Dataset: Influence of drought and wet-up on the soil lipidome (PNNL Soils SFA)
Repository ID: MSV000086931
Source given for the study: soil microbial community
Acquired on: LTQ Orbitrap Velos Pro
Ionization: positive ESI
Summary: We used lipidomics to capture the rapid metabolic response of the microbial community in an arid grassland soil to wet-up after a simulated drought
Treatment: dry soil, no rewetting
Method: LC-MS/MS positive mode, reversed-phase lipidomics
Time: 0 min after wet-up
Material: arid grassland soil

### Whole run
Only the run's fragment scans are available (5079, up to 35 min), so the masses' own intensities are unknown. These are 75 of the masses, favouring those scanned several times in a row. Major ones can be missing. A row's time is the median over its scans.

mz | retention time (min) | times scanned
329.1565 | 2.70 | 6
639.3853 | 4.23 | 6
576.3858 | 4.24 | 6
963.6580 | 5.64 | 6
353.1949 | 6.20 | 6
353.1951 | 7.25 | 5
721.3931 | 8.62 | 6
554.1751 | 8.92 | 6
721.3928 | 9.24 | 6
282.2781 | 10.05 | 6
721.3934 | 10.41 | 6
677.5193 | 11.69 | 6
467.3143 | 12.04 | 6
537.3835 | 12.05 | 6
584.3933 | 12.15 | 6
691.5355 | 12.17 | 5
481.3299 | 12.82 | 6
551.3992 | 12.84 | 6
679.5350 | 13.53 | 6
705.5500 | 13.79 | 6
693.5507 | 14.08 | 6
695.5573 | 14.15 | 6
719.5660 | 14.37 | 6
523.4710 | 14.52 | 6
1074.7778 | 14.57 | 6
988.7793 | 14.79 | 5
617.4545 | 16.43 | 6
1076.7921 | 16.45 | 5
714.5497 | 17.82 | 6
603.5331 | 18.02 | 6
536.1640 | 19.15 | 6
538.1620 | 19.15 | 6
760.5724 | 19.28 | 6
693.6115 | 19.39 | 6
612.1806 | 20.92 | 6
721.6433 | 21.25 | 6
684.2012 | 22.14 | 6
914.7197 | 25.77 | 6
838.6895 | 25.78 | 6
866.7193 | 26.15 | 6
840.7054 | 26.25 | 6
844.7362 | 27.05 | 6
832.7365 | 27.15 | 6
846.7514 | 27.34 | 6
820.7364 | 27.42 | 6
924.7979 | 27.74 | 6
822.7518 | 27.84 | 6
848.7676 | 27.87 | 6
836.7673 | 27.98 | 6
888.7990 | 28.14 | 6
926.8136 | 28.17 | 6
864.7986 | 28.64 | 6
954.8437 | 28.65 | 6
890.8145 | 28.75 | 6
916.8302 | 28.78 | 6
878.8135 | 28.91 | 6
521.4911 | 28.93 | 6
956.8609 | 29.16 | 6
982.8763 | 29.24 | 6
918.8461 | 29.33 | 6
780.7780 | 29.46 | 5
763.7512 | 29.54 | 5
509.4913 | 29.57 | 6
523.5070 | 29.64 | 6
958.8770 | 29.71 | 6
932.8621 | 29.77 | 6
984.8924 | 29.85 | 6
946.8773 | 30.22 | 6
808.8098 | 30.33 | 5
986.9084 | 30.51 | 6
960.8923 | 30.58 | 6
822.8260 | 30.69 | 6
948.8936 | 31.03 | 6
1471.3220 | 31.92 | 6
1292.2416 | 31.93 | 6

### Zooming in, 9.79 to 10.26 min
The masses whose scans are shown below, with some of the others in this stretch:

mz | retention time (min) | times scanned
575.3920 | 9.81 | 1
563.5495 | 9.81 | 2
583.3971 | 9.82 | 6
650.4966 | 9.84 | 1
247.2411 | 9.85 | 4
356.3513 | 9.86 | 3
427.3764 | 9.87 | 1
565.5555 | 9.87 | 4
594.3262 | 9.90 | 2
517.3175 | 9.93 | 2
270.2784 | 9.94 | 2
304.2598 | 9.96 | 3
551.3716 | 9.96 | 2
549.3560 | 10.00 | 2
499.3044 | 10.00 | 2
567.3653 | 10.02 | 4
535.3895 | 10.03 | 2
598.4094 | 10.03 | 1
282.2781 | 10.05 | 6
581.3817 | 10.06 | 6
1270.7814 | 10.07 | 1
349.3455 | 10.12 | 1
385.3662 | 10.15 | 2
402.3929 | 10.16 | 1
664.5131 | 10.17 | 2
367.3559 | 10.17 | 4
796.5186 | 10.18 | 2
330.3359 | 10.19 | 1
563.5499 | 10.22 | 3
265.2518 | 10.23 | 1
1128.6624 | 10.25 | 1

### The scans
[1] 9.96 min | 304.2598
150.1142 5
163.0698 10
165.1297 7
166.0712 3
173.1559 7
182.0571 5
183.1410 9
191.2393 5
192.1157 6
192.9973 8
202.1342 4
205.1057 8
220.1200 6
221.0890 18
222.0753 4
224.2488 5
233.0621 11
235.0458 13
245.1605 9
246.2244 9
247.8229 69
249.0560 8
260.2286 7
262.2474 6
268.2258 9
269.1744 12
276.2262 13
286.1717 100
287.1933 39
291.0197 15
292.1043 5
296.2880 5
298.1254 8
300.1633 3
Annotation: Best ion formula, uncertain: C18H35NNaO+. This ion alone may not settle the call. Some main peaks are unassigned, so the spectrum may be mixed.

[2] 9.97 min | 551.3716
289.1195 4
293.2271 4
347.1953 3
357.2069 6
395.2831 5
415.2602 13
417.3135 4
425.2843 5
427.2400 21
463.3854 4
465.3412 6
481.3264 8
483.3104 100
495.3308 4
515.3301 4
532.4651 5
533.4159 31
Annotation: Best ion formula, uncertain: C35H51O5+. A better scan would help confirm this.
Annotated peaks:
483.3104 = C30H43O5+
417.3135 = C30H41O+

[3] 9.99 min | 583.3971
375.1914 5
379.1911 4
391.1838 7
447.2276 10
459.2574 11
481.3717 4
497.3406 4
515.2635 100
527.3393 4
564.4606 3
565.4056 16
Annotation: Ion formula C36H55O6+; adduct and structure open. A better scan would help confirm this. Some main peaks are unassigned, so the spectrum may be mixed.

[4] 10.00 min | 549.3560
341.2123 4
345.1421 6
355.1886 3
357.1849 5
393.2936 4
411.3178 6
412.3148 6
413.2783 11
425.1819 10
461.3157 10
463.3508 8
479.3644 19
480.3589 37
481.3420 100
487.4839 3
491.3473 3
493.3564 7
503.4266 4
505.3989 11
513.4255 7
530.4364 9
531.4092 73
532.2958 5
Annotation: Best ion formula, uncertain: C35H49O5+. This ion alone may not settle the call.

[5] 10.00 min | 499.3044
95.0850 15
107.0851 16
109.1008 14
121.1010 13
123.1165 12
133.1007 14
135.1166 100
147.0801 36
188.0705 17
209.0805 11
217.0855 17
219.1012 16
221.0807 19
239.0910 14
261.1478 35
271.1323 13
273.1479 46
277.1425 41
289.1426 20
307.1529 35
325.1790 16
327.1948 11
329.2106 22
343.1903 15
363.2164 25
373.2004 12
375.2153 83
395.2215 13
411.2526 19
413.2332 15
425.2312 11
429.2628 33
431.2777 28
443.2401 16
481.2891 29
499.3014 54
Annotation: Ion formula C30H43O6+; adduct and structure open.
Annotated peaks:
499.3014 = C30H43O6+ (precursor)
443.2401 = C26H35O6+
431.2777 = C26H39O5+
429.2628 = C26H37O5+
425.2312 = C26H33O5+
411.2526 = C26H35O4+
395.2215 = C25H31O4+
375.2153 = C22H31O5+
373.2004 = C22H29O5+
363.2164 = C21H31O5+
343.1903 = C21H27O4+
329.2106 = C21H29O3+
327.1948 = C21H27O3+
325.1790 = C21H25O3+
307.1529 = C17H23O5+
289.1426 = C17H21O4+
277.1425 = C16H21O4+
273.1479 = C17H21O3+
271.1323 = C17H19O3+
261.1478 = C16H21O3+
239.0910 = C12H15O5+
221.0807 = C12H13O4+
219.1012 = C13H15O3+
217.0855 = C13H13O3+
209.0805 = C11H13O4+
147.0801 = C10H11O+
135.1166 = C10H15+
133.1007 = C10H13+
123.1165 = C9H15+
121.1010 = C9H13+
109.1008 = C8H13+
107.0851 = C8H11+
95.0850 = C7H11+

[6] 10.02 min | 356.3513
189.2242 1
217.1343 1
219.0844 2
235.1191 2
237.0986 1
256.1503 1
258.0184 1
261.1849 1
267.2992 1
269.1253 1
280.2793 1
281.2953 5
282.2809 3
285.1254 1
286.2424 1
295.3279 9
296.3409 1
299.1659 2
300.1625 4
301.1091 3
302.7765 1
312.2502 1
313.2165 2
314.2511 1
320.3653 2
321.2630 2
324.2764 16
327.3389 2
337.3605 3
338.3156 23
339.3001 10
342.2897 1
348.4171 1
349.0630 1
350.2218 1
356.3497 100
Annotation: Ion formula C22H46NO2+; adduct and structure open.

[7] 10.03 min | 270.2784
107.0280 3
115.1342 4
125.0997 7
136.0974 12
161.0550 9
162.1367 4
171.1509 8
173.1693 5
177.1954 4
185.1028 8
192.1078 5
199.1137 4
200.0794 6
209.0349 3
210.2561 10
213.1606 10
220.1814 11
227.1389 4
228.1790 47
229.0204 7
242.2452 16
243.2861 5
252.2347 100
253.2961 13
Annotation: Best ion formula, uncertain: C17H36NO+. A better scan would help confirm this. Some main peaks are unassigned, so the spectrum may be mixed.

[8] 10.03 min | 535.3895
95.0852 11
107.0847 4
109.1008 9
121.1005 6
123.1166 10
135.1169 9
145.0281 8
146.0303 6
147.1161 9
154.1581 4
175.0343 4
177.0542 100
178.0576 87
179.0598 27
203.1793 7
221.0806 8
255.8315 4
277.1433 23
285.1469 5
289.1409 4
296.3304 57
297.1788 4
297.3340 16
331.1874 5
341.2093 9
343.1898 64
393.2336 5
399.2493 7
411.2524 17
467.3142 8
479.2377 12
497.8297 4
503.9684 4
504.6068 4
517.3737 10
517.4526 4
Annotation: Low-mass fragments fit 147.1161 C11H15+, 135.1169 C10H15+, 123.1166 C9H15+, 121.1005 C9H13+, 109.1008 C8H13+, 95.0852 C7H11+.

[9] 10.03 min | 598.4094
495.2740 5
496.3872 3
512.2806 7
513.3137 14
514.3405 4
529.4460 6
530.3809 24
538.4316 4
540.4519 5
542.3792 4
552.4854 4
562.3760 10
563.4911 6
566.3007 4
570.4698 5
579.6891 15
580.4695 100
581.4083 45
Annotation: Best ion formula, uncertain: C36H56NO6+. This ion alone may not settle the call.

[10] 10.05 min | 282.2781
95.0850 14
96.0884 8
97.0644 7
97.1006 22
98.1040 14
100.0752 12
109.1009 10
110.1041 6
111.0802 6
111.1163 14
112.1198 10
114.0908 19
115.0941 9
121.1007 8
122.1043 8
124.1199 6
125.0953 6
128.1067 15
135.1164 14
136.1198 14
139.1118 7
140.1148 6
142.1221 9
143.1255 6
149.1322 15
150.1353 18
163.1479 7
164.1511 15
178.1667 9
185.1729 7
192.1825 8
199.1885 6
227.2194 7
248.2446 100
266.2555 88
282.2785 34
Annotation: Ion formula C18H36NO+; adduct and structure open. Some main peaks are unassigned, so the spectrum may be mixed.

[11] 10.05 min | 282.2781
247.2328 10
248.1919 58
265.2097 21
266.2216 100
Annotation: Best ion formula, uncertain: C18H36NO+. Some main peaks are unassigned, so the spectrum may be mixed.

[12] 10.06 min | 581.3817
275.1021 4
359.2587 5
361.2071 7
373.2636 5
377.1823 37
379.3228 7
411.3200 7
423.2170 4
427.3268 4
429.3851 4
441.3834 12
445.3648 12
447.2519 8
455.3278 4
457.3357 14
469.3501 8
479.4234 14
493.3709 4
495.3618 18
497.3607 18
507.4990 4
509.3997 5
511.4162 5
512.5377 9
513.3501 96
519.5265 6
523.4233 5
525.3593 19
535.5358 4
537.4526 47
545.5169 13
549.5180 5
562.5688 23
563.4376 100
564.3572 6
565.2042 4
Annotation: Best ion formula, uncertain: C36H53O6+. A better scan would help confirm this. Some main peaks are unassigned, so the spectrum may be mixed.

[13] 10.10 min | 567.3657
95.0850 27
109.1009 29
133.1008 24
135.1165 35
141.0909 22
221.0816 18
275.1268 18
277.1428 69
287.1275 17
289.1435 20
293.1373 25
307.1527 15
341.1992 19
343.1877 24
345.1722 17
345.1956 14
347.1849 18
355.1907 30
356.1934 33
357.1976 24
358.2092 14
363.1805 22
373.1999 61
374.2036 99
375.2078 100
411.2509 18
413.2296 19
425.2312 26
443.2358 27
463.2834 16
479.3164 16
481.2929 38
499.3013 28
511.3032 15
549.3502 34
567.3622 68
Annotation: Precursor loses C4H8 to 511.3032. Low-mass fragments fit 141.0909 C8H13O2+, 135.1165 C10H15+, 133.1008 C10H13+, 109.1009 C8H13+, 95.0850 C7H11+.

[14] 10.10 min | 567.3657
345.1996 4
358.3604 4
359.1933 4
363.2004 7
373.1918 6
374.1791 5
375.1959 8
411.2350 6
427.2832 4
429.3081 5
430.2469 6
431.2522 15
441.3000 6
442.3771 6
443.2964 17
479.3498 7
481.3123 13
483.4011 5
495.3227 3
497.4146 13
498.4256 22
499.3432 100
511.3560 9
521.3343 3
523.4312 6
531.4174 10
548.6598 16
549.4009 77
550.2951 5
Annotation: Best ion formula, uncertain: C35H51O6+. A better scan would help confirm this. Some main peaks are unassigned, so the spectrum may be mixed.

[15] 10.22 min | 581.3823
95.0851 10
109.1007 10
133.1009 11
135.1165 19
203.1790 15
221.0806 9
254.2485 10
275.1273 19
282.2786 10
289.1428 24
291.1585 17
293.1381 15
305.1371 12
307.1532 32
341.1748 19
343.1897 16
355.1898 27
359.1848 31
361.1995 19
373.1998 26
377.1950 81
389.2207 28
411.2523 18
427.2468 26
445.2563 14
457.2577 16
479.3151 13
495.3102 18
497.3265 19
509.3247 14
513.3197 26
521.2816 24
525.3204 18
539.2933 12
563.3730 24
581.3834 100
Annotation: Best ion formula, uncertain: C36H53O6+.
Annotated peaks:
581.3834 = C36H53O6+ (precursor)
563.3730 = C36H51O5+
525.3204 = C32H45O6+
513.3197 = C31H45O6+
509.3247 = C32H45O5+
497.3265 = C31H45O5+
495.3102 = C31H43O5+
479.3151 = C31H43O4+
457.2577 = C27H37O6+
445.2563 = C26H37O6+
427.2468 = C26H35O5+
411.2523 = C26H35O4+
377.1950 = C21H29O6+
373.1998 = C22H29O5+
361.1995 = C21H29O5+
359.1848 = C21H27O5+
355.1898 = C22H27O4+
343.1897 = C21H27O4+
341.1748 = C21H25O4+
307.1532 = C17H23O5+
305.1371 = C17H21O5+
293.1381 = C16H21O5+
291.1585 = C17H23O4+
289.1428 = C17H21O4+
275.1273 = C16H19O4+
221.0806 = C12H13O4+
203.1790 = C15H23+
135.1165 = C10H15+
133.1009 = C10H13+
109.1007 = C8H13+
95.0851 = C7H11+

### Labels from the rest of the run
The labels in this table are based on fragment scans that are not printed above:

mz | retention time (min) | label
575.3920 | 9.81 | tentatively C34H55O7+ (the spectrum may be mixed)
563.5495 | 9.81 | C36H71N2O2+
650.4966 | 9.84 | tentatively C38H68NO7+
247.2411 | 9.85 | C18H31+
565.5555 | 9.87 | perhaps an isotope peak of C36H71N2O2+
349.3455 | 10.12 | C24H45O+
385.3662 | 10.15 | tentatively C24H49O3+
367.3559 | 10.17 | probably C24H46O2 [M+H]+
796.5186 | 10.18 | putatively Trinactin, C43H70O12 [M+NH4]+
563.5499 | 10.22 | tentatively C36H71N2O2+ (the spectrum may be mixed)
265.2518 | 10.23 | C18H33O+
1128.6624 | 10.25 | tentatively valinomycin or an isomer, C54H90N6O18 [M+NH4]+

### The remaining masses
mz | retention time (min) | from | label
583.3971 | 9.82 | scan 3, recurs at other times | probably C36H55O6+ (the spectrum may be mixed) (perhaps background, or a peak's tail)
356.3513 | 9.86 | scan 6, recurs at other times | probably C22H46NO2+ (perhaps background, or a peak's tail)
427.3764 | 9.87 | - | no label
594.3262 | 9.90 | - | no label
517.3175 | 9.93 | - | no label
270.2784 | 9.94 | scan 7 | tentatively C17H36NO+ (the spectrum may be mixed)
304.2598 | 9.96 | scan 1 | tentatively C18H35NNaO+ (the spectrum may be mixed)
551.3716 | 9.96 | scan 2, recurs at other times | tentatively C35H51O5+ (perhaps background, or a peak's tail)
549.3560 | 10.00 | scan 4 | tentatively C35H49O5+
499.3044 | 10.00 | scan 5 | C30H43O6+
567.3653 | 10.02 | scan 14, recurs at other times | tentatively C35H51O6+ (the spectrum may be mixed) (perhaps background, or a peak's tail)
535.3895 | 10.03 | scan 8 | no label
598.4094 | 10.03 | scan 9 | tentatively C36H56NO6+
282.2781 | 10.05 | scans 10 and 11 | probably C18H36NO+ (the spectrum may be mixed)
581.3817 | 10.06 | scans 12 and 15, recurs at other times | tentatively C36H53O6+ (the spectrum may be mixed) (perhaps background, or a peak's tail)
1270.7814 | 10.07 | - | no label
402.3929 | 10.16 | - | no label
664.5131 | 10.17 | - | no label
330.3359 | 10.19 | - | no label